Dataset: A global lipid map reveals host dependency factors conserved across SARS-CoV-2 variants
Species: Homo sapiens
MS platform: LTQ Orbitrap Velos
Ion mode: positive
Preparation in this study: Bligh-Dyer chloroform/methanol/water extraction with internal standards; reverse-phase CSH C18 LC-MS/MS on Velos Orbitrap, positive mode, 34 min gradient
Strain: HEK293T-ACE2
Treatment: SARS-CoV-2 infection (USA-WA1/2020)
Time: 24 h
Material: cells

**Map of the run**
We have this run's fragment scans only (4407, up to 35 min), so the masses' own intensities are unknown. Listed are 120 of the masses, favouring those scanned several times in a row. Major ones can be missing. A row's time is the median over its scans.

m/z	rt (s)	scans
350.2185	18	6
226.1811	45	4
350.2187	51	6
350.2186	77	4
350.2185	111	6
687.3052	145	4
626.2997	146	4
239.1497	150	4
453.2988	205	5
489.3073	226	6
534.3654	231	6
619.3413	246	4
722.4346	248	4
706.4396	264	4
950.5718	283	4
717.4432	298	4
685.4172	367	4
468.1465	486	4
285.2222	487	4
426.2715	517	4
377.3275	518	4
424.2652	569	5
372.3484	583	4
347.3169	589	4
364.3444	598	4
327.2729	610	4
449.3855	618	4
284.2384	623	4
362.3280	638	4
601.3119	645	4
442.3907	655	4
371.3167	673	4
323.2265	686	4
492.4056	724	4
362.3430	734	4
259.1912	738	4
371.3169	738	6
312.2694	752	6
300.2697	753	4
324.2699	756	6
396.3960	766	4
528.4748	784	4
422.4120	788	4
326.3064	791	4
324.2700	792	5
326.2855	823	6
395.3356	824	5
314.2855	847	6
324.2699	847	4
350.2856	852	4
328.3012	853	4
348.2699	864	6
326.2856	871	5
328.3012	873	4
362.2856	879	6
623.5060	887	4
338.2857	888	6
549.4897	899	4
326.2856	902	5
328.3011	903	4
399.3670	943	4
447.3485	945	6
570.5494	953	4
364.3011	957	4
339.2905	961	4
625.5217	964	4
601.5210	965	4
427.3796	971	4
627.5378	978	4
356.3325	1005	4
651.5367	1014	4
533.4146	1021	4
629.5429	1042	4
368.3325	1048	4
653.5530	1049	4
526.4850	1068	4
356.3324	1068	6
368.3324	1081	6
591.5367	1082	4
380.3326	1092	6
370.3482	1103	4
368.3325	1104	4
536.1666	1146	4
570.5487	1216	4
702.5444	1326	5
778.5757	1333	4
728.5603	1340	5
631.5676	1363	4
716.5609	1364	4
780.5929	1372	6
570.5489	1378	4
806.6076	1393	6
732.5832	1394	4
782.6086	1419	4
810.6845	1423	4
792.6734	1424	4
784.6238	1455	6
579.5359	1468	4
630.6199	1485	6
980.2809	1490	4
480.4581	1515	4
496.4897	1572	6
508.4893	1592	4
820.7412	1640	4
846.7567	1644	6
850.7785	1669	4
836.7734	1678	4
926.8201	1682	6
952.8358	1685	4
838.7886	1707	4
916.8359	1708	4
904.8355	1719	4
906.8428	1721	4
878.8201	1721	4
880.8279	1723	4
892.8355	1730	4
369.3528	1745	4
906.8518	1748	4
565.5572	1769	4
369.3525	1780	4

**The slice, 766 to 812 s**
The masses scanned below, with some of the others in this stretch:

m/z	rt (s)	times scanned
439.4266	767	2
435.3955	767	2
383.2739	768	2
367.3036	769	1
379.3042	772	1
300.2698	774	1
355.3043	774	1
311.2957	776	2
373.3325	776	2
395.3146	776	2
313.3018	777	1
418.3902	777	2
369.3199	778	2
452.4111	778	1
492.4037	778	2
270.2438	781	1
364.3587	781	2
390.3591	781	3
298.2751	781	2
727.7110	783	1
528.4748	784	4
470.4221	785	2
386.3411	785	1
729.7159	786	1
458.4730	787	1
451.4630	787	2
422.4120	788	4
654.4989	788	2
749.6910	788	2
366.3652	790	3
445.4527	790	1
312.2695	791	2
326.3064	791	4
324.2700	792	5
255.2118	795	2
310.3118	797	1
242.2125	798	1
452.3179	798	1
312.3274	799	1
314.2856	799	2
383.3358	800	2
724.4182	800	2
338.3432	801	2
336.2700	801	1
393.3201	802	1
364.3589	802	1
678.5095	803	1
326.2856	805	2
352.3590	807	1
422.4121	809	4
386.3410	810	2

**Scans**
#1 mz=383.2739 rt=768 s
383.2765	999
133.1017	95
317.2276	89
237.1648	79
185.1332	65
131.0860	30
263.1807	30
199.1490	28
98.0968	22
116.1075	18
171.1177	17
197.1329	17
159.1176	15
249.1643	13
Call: Small ions: 171.1177 C13H15+, 159.1176 C12H15+, 133.1017 C10H13+, 131.0860 C10H11+, 116.1075 C6H14NO+, 98.0968 C6H12N+. Ranked ion formulas (unconfirmed): C21H39N2O2S+ 0.09. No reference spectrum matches.

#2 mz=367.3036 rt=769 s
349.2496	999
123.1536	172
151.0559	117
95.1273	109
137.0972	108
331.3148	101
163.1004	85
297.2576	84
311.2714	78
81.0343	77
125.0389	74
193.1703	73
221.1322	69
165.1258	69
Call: Small ions: 137.0972 C9H13O+, 81.0343 C5H5O+. No confident formula. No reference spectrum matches.

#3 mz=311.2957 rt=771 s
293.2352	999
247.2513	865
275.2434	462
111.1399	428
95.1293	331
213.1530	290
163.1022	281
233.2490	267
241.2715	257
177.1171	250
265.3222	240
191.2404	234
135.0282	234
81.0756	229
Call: Best ion formula, uncertain: C20H39O2+. A better scan would help confirm this. Much of the strong signal is not assigned to this ion.

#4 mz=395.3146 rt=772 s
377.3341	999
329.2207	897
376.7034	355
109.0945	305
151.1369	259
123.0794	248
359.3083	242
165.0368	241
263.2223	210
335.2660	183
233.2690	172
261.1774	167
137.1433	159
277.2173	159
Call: Ion formula C22H44NaO4+; adduct and structure open. This ion alone may not settle the call. Much of the strong signal is not assigned to this ion.

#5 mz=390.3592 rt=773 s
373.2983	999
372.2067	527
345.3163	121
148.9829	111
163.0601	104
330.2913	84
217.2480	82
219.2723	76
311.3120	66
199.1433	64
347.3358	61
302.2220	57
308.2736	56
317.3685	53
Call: Best ion formula, uncertain: C22H48NO4+. This ion alone may not settle the call. Much of the strong signal is not assigned to this ion.

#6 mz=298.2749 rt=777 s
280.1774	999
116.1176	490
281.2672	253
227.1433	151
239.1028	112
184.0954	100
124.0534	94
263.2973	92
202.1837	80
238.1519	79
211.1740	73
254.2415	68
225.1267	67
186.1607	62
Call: Best ion formula, uncertain: C18H36NO2+. Much of the strong signal is not assigned to this ion.

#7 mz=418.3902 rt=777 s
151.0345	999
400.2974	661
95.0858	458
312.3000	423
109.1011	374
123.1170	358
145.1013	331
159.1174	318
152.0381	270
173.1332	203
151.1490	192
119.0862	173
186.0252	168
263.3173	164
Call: Small ions: 173.1332 C13H17+, 159.1174 C12H15+, 151.1490 C11H19+, 145.1013 C11H13+, 123.1170 C9H15+, 119.0862 C9H11+, 109.1011 C8H13+, 95.0858 C7H11+. No confident formula. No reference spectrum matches.

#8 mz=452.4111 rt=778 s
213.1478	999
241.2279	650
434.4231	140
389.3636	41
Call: Best ion formula, uncertain: C28H54NO3+. This ion alone may not settle the call.

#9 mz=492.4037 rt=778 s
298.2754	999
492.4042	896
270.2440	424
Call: Best ion formula, uncertain: C28H55NNaO4+. This ion alone may not settle the call. Estimated probability 0.72.
Annotated peaks:
  270.2440 C16H32NO2+
  298.2754 C18H36NO2+
  492.4042 precursor

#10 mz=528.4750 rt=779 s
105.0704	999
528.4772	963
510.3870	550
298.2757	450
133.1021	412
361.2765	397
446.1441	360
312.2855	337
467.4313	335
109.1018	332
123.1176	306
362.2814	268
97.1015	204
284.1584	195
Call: Small ions: 133.1021 C10H13+, 123.1176 C9H15+, 109.1018 C8H13+, 105.0704 C8H9+, 97.1015 C7H13+. No confident formula. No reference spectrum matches.

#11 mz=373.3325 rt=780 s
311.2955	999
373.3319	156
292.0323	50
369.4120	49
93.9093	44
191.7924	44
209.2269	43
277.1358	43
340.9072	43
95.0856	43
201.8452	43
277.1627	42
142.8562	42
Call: Likely formula C22H44O4 ([M+H]+, ion C22H45O4+). Estimated probability 0.91. Class: Fatty Acyls.
Ranked candidates for C22H44O4 [M+H]+:
  2-(2-hydroxyethoxy)ethyl octadecanoate, CCCCCCCCCCCCCCCCCC(=O)OCCOCCO 0.49
  2-(2-hydroxyethoxy)ethyl 16-methylheptadecanoate, CC(C)CCCCCCCCCCCCCCC(=O)OCCOCCO 0.11
  2-(2-hydroxyethoxy)ethyl 2-octyldecanoate, CCCCCCCCC(CCCCCCCC)C(=O)OCCOCCO 0.05
  not listed 0.35
Annotated peaks:
  95.0856 C7H11+
  209.2269 C15H29+
  311.2955 C20H39O2+ (C2H6O2 lost)
  373.3319 precursor

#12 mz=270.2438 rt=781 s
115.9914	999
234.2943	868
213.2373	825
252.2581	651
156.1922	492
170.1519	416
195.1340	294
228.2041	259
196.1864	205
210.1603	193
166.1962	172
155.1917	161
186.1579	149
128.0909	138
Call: Best ion formula, uncertain: C16H32NO2+. Much of the strong signal is not assigned to this ion.

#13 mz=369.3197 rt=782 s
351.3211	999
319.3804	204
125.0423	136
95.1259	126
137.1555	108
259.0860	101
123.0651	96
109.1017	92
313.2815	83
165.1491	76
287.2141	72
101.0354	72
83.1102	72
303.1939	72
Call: Small ions: 109.1017 C8H13+, 101.0354 C3H5N2O2+. No confident formula. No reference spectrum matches.

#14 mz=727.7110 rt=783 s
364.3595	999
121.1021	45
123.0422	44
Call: Possibly a dimer of the ion at 364.3595. Ranked ion formulas (unconfirmed): C48H91N2O2+ 0.35. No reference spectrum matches.

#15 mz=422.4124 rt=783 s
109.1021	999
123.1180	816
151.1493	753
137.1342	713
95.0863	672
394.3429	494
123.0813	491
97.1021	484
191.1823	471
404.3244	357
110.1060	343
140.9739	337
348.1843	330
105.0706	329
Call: Small ions: 151.1493 C11H19+, 123.0813 C8H11O+, 109.1021 C8H13+, 105.0706 C8H9+, 97.1021 C7H13+, 95.0863 C7H11+. No confident formula. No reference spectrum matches.

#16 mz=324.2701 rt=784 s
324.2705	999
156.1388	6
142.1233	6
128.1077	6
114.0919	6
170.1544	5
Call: Best ion formula, uncertain: C23H34N+. A better scan would help confirm this.

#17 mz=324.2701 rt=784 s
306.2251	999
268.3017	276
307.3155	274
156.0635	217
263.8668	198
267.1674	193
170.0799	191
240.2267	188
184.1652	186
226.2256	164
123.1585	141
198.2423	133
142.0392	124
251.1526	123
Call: Best ion formula, uncertain: C23H34N+. A better scan would help confirm this. Much of the strong signal is not assigned to this ion.

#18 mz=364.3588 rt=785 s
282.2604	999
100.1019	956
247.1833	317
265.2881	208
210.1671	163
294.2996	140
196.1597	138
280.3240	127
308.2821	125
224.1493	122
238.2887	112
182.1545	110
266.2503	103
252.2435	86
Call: Best ion formula, uncertain: C24H46NO+. A better scan would help confirm this. Much of the strong signal is not assigned to this ion.

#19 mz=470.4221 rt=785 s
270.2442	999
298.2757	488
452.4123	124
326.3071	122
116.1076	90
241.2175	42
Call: Likely formula C28H55NO4 ([M+H]+, ion C28H56NO4+). Estimated probability 0.99. Class: Fatty Acyls.
Annotated peaks:
  116.1076 C6H14NO+
  241.2175 C15H29O2+
  270.2442 C16H32NO2+
  298.2757 C18H36NO2+
  326.3071 C20H40NO2+
  452.4123 C28H54NO3+ (H2O lost)

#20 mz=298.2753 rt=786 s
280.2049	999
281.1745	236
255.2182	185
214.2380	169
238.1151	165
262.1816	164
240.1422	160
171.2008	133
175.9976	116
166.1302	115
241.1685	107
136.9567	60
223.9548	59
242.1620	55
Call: Best ion formula, uncertain: C18H36NO2+. Much of the strong signal is not assigned to this ion.

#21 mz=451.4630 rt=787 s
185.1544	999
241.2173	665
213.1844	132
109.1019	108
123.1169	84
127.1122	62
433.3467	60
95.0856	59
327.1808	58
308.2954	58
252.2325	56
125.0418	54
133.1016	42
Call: Small ions: 127.1122 C8H15O+, 123.1169 C9H15+, 109.1019 C8H13+, 95.0856 C7H11+. No confident formula. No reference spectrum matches.

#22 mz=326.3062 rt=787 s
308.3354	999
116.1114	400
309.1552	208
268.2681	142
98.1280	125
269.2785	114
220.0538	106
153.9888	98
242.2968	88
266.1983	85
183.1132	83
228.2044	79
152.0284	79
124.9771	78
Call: Best ion formula, uncertain: C20H40NO2+. Much of the strong signal is not assigned to this ion.

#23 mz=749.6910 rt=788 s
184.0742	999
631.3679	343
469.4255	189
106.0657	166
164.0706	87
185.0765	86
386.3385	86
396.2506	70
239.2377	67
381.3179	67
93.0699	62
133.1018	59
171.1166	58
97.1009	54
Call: Small ions: 133.1018 C10H13+, 106.0657 C7H8N+, 93.0699 C7H9+. No confident formula. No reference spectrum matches.

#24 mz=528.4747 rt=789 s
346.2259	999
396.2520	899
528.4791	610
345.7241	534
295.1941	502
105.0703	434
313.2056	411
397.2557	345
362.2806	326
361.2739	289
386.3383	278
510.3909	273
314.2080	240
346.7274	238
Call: Small ions: 105.0703 C8H9+. No confident formula. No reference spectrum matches.

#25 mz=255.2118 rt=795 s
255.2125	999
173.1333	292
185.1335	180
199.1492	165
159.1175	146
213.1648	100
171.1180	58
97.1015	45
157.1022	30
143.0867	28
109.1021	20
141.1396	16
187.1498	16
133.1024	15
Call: Ion formula C19H27+; adduct and structure open. Estimated probability 1.00.
Ranked candidates:
  18-Norabieta-8,11,13-trien-4-ol, CC(C)c1ccc2c(c1)CCC1C(C)(O)CCCC21C as [M+H-H2O]+ 0.21
  C=C1CCCC2(C)c3ccc(C(C)C)cc3CCC12 as [M+H]+ 0.17
  CC1=CCC2(C)c3ccc(C(C)C)cc3CCC2C1 as [M+H]+ 0.04
  not listed 0.58
Annotated peaks:
  97.1015 C7H13+
  109.1021 C8H13+
  133.1024 C10H13+
  143.0867 C11H11+
  157.1022 C12H13+ (C7H14 lost)
  159.1175 C12H15+ (C7H12 lost)
  171.1180 C13H15+ (C6H12 lost)
  173.1333 C13H17+ (C6H10 lost)
  185.1335 C14H17+ (C5H10 lost)
  187.1498 C14H19+ (C5H8 lost)
  199.1492 C15H19+ (C4H8 lost)
  213.1648 C16H21+ (C3H6 lost)
  255.2125 precursor

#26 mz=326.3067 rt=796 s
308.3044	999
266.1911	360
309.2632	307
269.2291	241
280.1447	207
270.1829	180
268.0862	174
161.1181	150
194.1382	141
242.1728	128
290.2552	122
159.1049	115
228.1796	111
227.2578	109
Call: Best ion formula, uncertain: C20H40NO2+. Much of the strong signal is not assigned to this ion.

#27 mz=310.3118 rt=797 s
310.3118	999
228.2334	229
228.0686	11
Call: Likely formula C20H39NO ([M+H]+, ion C20H40NO+). Estimated probability 0.72.
Ranked candidates for C20H39NO [M+H]+:
  N-cyclohexyltetradecanamide, CCCCCCCCCCCCCC(=O)NC1CCCCC1 0.38
  not listed 0.62
Annotated peaks:
  228.2334 C14H30NO+ (C6H10 lost)
  310.3118 precursor

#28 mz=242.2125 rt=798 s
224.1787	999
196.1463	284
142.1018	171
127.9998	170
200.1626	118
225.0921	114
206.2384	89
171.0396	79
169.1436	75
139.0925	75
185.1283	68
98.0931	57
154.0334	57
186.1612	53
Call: Ion formula C14H28NO2+; adduct and structure open. Estimated probability 0.98.

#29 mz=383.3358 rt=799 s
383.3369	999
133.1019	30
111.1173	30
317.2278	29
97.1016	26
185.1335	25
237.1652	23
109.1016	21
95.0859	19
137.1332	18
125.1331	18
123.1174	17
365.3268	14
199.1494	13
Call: Neutral losses: H2O to 365.3268. Small ions: 137.1332 C10H17+, 133.1019 C10H13+, 125.1331 C9H17+, 123.1174 C9H15+, 111.1173 C8H15+, 109.1016 C8H13+, 97.1016 C7H13+, 95.0859 C7H11+. No confident formula. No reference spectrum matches.

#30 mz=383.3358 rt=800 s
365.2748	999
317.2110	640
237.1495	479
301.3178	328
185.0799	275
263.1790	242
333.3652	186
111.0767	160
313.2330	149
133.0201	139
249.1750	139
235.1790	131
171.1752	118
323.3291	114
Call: Small ions: 171.1752 C11H23O+. No confident formula. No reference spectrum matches.

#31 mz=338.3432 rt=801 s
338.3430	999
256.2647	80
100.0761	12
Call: Likely formula C22H43NO ([M+H]+, ion C22H44NO+). A better scan would help confirm this. Estimated probability 0.81.
Annotated peaks:
  100.0761 C5H10NO+
  256.2647 C16H34NO+ (C6H10 lost)
  338.3430 precursor

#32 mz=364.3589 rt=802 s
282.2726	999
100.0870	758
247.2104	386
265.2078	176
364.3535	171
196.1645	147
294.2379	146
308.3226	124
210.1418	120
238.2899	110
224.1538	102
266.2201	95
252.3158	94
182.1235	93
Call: Best ion formula, uncertain: C24H46NO+. A better scan would help confirm this. Much of the strong signal is not assigned to this ion.

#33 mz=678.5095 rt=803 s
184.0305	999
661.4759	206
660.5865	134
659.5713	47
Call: Ion formula C36H73NO8P+; adduct and structure open. A better scan would help confirm this.

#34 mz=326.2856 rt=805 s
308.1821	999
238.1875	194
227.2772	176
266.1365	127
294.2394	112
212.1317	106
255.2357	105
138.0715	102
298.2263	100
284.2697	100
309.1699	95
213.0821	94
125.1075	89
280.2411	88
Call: Best ion formula, uncertain: C23H36N+. A better scan would help confirm this. Much of the strong signal is not assigned to this ion.

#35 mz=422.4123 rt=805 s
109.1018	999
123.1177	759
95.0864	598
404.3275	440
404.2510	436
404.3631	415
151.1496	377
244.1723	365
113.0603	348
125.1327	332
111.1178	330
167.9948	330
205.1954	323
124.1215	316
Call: Small ions: 125.1327 C9H17+, 123.1177 C9H15+, 113.0603 C6H9O2+, 111.1178 C8H15+, 109.1018 C8H13+, 95.0864 C7H11+. Ranked ion formulas (unconfirmed): C26H52N3O+ 0.17. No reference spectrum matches.

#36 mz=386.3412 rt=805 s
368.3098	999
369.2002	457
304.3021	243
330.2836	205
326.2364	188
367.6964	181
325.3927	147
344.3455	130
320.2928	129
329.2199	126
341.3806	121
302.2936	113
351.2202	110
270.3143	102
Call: Best ion formula, uncertain: C24H45NNaO+. This ion alone may not settle the call. Much of the strong signal is not assigned to this ion.

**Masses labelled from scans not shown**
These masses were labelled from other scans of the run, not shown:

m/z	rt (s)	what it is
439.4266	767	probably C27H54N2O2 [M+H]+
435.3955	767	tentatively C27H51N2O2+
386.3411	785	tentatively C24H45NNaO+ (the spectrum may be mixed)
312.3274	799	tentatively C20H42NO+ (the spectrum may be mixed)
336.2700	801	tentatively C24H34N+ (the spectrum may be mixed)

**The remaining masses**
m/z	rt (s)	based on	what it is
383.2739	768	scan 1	unknown
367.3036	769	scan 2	unknown
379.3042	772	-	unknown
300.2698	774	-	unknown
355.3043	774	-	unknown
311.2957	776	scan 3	tentatively C20H39O2+ (the spectrum may be mixed)
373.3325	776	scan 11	probably C22H44O4 [M+H]+
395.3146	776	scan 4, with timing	probably [M+Na]+ of the molecule that gives 373.3325 (C22H44O4)
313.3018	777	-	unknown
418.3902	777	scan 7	unknown
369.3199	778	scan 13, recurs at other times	unknown (perhaps background, or a peak's tail)
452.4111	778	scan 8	tentatively C28H54NO3+
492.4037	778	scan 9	tentatively C28H55NNaO4+
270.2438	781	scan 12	tentatively C16H32NO2+ (the spectrum may be mixed)
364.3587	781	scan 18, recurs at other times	tentatively C24H46NO+ (the spectrum may be mixed) (perhaps background, or a peak's tail)
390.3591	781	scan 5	tentatively C22H48NO4+ (the spectrum may be mixed)
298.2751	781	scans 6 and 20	tentatively C18H36NO2+ (the spectrum may be mixed)
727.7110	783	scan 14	unknown
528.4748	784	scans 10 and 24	unknown
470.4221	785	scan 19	probably C28H55NO4 [M+H]+
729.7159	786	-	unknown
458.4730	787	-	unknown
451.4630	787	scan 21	unknown
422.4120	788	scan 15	unknown
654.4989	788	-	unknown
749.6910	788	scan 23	unknown
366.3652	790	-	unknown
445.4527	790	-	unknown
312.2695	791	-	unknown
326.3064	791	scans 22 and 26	tentatively C20H40NO2+ (the spectrum may be mixed)
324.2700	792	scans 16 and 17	tentatively C23H34N+
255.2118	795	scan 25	C19H27+
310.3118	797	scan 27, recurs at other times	probably C20H39NO [M+H]+ (perhaps background, or a peak's tail)
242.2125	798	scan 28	C14H28NO2+
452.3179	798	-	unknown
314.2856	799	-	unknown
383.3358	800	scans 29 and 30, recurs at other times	unknown (perhaps background, or a peak's tail)
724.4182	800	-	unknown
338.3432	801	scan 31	probably C22H43NO [M+H]+
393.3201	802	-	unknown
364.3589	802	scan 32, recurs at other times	tentatively C24H46NO+ (the spectrum may be mixed) (perhaps background, or a peak's tail)
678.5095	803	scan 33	probably C36H73NO8P+
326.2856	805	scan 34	tentatively C23H36N+ (the spectrum may be mixed)
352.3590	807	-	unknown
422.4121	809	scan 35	unknown
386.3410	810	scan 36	tentatively C24H45NNaO+ (the spectrum may be mixed)

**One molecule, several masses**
- At 776 s, 2 masses probably come from one molecule, C22H44O4: 373.3325 [M+H]+ and 395.3146 [M+Na]+.